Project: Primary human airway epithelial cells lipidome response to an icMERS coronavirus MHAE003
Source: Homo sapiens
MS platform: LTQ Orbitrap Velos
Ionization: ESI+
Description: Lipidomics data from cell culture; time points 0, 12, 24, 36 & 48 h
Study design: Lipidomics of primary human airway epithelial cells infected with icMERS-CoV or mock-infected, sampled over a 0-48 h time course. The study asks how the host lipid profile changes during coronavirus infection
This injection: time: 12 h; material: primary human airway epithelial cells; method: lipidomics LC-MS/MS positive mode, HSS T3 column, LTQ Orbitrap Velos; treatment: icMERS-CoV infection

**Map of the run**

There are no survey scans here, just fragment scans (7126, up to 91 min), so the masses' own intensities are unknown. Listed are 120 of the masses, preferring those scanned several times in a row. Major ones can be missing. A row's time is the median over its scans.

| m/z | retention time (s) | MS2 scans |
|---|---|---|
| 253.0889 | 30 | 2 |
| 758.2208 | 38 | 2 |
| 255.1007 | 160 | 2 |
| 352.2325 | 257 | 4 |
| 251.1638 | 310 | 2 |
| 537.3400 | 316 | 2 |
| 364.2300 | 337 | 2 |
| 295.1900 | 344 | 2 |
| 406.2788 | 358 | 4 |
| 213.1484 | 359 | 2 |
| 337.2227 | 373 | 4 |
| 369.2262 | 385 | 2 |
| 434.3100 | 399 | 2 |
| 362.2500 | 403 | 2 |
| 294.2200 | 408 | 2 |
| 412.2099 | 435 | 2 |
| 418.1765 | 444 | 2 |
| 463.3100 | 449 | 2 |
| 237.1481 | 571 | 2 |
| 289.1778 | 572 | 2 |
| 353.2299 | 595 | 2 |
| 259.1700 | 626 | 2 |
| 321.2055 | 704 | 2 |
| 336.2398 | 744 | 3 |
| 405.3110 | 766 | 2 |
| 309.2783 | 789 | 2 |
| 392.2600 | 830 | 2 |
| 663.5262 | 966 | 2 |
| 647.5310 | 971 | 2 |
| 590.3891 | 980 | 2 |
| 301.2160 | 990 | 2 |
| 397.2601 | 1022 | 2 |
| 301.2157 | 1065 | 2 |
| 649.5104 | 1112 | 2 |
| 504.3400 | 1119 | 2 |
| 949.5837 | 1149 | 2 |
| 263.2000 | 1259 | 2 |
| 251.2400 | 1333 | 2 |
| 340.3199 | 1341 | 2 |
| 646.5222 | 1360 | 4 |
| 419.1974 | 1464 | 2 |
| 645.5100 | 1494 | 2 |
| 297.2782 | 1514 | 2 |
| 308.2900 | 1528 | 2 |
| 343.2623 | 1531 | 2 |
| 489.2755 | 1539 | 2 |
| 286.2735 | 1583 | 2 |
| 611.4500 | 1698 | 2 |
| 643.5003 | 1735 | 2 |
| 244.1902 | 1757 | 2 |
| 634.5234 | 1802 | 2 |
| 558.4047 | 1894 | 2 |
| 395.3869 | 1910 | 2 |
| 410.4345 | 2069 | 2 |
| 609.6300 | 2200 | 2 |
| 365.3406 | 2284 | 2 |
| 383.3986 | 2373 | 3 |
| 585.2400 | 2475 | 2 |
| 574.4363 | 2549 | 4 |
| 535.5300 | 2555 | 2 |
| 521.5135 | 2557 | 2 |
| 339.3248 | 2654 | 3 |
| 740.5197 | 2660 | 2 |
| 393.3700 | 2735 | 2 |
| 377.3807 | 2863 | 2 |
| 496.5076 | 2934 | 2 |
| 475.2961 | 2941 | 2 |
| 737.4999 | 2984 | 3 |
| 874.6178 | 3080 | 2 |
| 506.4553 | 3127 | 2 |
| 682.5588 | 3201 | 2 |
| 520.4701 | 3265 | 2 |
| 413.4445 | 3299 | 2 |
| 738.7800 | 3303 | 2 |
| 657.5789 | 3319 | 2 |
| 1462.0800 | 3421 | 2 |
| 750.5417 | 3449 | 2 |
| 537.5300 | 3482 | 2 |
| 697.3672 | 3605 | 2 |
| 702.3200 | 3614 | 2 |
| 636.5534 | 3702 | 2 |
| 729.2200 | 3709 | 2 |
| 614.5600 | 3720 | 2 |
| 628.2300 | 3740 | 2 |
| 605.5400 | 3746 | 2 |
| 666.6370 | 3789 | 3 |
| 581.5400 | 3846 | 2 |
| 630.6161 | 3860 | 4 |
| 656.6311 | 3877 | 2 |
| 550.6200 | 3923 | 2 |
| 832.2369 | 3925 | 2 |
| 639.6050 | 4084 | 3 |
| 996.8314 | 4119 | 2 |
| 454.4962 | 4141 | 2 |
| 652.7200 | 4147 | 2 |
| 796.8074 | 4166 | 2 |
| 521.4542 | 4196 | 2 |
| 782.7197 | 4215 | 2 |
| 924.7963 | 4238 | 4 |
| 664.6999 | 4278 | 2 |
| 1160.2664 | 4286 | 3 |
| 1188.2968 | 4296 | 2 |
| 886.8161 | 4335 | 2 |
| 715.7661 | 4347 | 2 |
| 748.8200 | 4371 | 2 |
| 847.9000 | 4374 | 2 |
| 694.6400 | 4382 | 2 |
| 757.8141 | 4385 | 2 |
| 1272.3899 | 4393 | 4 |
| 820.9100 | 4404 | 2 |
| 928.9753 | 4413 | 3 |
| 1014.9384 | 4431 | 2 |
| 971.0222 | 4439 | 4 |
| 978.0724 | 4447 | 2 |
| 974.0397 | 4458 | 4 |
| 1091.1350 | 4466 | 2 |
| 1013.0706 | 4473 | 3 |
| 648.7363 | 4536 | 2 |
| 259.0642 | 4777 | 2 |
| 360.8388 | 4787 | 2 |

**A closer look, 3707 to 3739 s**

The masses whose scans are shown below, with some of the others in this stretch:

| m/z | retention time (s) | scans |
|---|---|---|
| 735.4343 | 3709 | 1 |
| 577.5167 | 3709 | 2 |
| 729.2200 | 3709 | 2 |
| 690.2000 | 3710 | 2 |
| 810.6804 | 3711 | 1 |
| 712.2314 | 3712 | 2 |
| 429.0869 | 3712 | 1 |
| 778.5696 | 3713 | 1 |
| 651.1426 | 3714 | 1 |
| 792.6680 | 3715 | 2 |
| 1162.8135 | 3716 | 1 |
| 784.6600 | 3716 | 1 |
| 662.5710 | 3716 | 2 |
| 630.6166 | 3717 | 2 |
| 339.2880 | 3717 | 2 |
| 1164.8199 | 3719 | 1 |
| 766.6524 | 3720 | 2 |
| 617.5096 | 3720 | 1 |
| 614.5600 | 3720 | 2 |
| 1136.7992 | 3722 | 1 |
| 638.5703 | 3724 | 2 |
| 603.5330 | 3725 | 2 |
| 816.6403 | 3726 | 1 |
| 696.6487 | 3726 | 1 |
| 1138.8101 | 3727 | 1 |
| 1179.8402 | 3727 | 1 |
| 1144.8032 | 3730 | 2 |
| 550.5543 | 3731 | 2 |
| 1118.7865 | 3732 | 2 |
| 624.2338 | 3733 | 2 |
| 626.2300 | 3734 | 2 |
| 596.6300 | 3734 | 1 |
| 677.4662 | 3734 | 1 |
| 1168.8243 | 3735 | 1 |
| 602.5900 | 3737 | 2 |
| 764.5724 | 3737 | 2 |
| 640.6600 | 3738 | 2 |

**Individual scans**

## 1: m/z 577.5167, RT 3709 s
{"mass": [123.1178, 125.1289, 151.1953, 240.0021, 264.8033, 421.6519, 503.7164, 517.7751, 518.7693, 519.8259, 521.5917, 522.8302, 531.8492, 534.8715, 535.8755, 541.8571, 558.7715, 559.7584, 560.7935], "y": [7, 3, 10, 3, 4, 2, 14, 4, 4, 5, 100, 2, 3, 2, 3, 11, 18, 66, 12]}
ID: The ion is C37H69O4+. A better scan would help confirm this.

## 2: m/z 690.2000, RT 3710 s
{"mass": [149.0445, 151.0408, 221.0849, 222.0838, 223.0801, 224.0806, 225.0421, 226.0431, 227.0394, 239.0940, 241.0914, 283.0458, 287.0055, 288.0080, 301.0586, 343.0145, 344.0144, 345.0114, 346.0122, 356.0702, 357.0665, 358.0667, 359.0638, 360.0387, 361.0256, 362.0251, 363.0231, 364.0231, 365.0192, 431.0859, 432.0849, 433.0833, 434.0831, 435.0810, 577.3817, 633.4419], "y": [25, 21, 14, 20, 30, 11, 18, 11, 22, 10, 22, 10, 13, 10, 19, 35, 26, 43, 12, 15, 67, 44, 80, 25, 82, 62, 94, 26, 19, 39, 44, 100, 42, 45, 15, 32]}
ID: Tentative formulas, best first: C32H36NO16+, score 0.24.

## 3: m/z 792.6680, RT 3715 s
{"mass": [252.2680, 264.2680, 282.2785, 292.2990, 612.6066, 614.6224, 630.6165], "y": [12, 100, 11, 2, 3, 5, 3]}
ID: Probably HexCer 42:2;O2, C48H91NO8, as [M+H-H2O]+. Confidence 0.82.
Peak assignments:
252.2680: C17H34N+
264.2680: C18H34N+
282.2785: C18H36NO+
614.6224: C42H80NO+ (loss of C6H10O6)

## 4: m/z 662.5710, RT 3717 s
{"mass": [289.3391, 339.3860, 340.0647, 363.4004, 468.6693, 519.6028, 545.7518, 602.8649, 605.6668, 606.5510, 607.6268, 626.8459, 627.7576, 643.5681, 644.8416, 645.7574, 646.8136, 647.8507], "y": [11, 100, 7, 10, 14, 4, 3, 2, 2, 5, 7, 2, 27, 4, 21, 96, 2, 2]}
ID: The ion is C41H76NO5+. A better scan would help confirm this.

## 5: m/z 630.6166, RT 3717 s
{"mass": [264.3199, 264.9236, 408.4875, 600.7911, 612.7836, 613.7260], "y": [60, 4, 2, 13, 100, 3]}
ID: The ion is C42H80NO2+. A better scan would help confirm this. Some main peaks are unassigned, so the spectrum may be mixed.

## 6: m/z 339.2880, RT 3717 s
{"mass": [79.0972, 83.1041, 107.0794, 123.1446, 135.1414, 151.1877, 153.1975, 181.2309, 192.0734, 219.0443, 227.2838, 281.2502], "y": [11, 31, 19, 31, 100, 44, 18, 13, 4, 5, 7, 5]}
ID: The ion is C21H39O3+. A better scan would help confirm this. Some main peaks are unassigned, so the spectrum may be mixed.

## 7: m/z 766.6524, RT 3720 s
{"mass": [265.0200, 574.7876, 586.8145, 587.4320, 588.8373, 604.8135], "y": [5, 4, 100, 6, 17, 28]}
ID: The ion is C46H88NO7+. A better scan would help confirm this. Some main peaks are unassigned, so the spectrum may be mixed.

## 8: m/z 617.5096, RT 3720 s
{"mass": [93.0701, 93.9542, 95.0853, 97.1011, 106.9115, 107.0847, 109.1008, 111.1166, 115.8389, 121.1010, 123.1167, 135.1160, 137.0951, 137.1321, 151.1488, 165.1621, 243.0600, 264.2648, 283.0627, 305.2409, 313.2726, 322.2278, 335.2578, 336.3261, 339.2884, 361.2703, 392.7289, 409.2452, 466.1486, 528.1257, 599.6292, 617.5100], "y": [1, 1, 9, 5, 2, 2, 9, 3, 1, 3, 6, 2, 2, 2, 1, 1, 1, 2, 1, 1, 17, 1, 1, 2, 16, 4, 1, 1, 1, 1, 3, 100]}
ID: Best ion formula, uncertain: C37H70NaO5+.
Peak assignments:
93.0701: C7H9+
95.0853: C7H11+
97.1011: C7H13+
107.0847: C8H11+
109.1008: C8H13+
111.1166: C8H15+
121.1010: C9H13+
123.1167: C9H15+
135.1160: C10H15+
137.0951: C9H13O+
137.1321: C10H17+
151.1488: C11H19+
313.2726: C19H37O3+
335.2578: C21H35O3+
361.2703: C21H38NaO3+
617.5100: C37H70NaO5+ precursor

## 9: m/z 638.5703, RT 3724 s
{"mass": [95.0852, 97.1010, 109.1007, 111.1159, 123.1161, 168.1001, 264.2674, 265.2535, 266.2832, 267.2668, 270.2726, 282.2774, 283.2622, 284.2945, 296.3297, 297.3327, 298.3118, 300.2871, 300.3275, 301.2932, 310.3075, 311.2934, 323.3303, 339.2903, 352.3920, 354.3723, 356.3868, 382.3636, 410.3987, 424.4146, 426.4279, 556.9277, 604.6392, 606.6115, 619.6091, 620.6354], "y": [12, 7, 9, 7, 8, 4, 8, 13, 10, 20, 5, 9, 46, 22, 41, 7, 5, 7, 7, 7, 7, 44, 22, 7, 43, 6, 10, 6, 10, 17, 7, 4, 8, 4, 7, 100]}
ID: The ion is C39H76NO5+. Confidence 0.94.
Peak assignments:
95.0852: C7H11+
97.1010: C7H13+
109.1007: C8H13+
111.1159: C8H15+
123.1161: C9H15+
264.2674: C18H34N+
265.2535: C18H33O+
266.2832: C18H36N+
267.2668: C18H35O+
282.2774: C18H36NO+
283.2622: C18H35O2+
284.2945: C18H38NO+
296.3297: C20H42N+
298.3118: C19H40NO+
300.2871: C18H38NO2+
300.3275: C19H42NO+
310.3075: C20H40NO+
311.2934: C20H39O2+
323.3303: C22H43O+
339.2903: C21H39O3+
352.3920: C24H50N+
354.3723: C23H48NO+
356.3868: C23H50NO+
410.3987: C26H52NO2+
424.4146: C27H54NO2+
426.4279: C27H56NO2+

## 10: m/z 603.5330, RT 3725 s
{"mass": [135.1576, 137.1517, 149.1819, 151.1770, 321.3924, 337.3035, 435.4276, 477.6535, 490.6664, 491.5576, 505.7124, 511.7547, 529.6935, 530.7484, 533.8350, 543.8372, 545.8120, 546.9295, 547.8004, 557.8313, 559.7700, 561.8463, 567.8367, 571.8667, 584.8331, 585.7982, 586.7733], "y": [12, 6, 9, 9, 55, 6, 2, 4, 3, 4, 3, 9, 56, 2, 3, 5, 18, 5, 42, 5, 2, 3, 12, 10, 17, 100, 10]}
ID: Best ion formula, uncertain: C39H71O4+.

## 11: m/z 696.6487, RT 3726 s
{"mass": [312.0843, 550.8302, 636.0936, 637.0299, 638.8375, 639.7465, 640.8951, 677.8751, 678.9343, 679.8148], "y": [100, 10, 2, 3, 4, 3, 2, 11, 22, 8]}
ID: Best ion formula, uncertain: C43H86NO5+.

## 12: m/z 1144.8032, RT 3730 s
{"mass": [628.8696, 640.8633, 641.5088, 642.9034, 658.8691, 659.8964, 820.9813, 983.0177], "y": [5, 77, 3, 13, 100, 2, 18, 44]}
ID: Best ion formula, uncertain: C62H114NO17+. A better scan would help confirm this. Some main peaks are unassigned, so the spectrum may be mixed.

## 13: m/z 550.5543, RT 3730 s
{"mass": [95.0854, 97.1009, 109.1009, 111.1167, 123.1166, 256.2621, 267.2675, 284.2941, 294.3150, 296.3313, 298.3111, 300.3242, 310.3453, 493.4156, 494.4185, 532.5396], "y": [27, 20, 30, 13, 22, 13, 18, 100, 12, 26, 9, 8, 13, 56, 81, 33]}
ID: The ion is C36H72NO2+. Confidence 0.99.
Peak assignments:
95.0854: C7H11+
97.1009: C7H13+
109.1009: C8H13+
111.1167: C8H15+
123.1166: C9H15+
256.2621: C16H34NO+
267.2675: C18H35O+
284.2941: C18H38NO+
294.3150: C20H40N+
296.3313: C20H42N+
298.3111: C19H40NO+
300.3242: C19H42NO+
310.3453: C21H44N+

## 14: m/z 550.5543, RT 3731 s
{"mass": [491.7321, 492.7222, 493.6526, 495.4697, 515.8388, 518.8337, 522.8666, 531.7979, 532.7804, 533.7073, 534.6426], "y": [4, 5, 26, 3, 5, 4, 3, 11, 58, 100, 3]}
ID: The ion is C36H72NO2+. A better scan would help confirm this.

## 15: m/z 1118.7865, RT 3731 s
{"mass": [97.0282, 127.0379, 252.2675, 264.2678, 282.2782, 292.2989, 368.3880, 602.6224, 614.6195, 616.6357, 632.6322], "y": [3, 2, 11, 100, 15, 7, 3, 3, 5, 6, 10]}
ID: Tentatively CCCCCCCCCCCCCC=CC(O)C(COC1OC(CO)C(OC2OC(CO)C(OC3OC(CO)C(O)C(O)C3O)C(O)C2O)C(O)C1O)NC(=O)CCCCCCCCCCCCCCCCCCCCCCC or a related isomer (C60H113NO18, [M+H-H2O]+). Confidence 0.53.
Peak assignments:
252.2675: C17H34N+
264.2678: C18H34N+
282.2782: C18H36NO+
292.2989: C20H38N+
616.6357: C42H82NO+
632.6322: C42H82NO2+
Candidates for C60H113NO18 [M+H-H2O]+, with the chance of each:
0.25 CCCCCCCCCCCCCC=CC(O)C(COC1OC(CO)C(OC2OC(CO)C(OC3OC(CO)C(O)C(O)C3O)C(O)C2O)C(O)C1O)NC(=O)CCCCCCCCCCCCCCCCCCCCCCC
0.07 CCCCCCCCCCCCCC=CC(O)C(COC1OC(CO)C(O)C(OC2OC(CO)C(O)C(O)C2O)C1OC1OC(CO)C(O)C(O)C1O)NC(=O)CCCCCCCCCCCCCCCCCCCCCCC
0.06 CCCCCCCCCCCCCC=CC(O)C(COC1OC(COC2OC(CO)C(OC3OC(CO)C(O)C(O)C3O)C(O)C2O)C(O)C(O)C1O)NC(=O)CCCCCCCCCCCCCCCCCCCCCCC
0.06 iGb3Cer d18:1/24:0, CCCCCCCCCCCCCC=CC(O)C(COC1OC(CO)C(OC2OC(CO)C(O)C(OC3OC(CO)C(O)C(O)C3O)C2O)C(O)C1O)NC(=O)CCCCCCCCCCCCCCCCCCCCCCC
0.56 something else

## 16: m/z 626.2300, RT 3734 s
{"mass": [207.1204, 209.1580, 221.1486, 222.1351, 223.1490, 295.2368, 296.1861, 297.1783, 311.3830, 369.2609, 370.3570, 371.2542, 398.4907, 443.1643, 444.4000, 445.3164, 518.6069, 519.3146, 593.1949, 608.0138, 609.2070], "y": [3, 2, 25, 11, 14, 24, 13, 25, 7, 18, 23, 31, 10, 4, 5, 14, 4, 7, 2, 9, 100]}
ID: Reads as siloxane background ion. A better scan would help confirm this. Confidence 0.93.

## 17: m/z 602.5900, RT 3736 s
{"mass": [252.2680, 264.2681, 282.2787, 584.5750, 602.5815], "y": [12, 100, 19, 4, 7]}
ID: Reads as inorganic or metal-containing ion. A better scan would help confirm this. Confidence 0.78.

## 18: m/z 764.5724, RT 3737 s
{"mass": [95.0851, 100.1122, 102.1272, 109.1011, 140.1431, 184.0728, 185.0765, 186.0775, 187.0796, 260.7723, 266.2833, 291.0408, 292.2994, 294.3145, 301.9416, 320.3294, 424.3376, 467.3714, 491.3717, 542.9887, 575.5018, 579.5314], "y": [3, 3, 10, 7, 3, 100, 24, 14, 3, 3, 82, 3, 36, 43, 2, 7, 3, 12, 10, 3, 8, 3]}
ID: By mass alone: 109.1011 C8H13+, 102.1272 C6H16N+.

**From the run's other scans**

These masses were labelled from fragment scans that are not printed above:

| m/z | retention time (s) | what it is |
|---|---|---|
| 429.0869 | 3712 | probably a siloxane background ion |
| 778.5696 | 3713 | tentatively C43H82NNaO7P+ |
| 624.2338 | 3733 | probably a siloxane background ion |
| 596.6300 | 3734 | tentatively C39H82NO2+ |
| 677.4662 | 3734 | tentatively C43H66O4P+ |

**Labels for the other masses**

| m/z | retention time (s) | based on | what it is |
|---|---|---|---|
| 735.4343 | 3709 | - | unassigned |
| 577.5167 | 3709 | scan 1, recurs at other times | probably C37H69O4+ (perhaps background, or a peak's tail) |
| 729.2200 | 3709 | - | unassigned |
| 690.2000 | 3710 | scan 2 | unassigned |
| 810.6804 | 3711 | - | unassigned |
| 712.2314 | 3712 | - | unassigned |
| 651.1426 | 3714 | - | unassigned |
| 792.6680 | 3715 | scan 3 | likely HexCer 42:2;O2, C48H91NO8 [M+H-H2O]+ |
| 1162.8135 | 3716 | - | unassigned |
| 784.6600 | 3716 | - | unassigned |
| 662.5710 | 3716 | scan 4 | probably C41H76NO5+ |
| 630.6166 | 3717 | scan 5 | probably C42H80NO2+ (the spectrum may be mixed) |
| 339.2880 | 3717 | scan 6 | probably C21H39O3+ (the spectrum may be mixed) |
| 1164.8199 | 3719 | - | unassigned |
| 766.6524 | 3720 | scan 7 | probably C46H88NO7+ (the spectrum may be mixed) |
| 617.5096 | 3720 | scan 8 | tentatively C37H70NaO5+ |
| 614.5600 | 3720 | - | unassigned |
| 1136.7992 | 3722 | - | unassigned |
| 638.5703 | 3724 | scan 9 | C39H76NO5+ |
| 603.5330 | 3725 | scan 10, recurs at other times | tentatively C39H71O4+ (perhaps background, or a peak's tail) |
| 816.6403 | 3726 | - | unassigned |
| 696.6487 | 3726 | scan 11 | tentatively C43H86NO5+ |
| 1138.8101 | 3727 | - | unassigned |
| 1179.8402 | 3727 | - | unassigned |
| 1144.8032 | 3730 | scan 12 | tentatively C62H114NO17+ (the spectrum may be mixed) |
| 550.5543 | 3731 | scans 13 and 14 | C36H72NO2+ |
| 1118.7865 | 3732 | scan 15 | tentatively CCCCCCCCCCCCCC=CC(O)C(COC1OC(CO)C(OC2OC(CO)C(OC3OC(CO)C(O)C(O)C3O)C(O)C2O)C(O)C1O)NC(=O)CCCCCCCCCCCCCCCCCCCCCCC or an isomer, C60H113NO18 [M+H-H2O]+ |
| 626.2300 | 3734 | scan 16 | probably a siloxane background ion |
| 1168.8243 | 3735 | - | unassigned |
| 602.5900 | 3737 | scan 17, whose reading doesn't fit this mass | unassigned |
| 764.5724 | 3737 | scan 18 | unassigned |
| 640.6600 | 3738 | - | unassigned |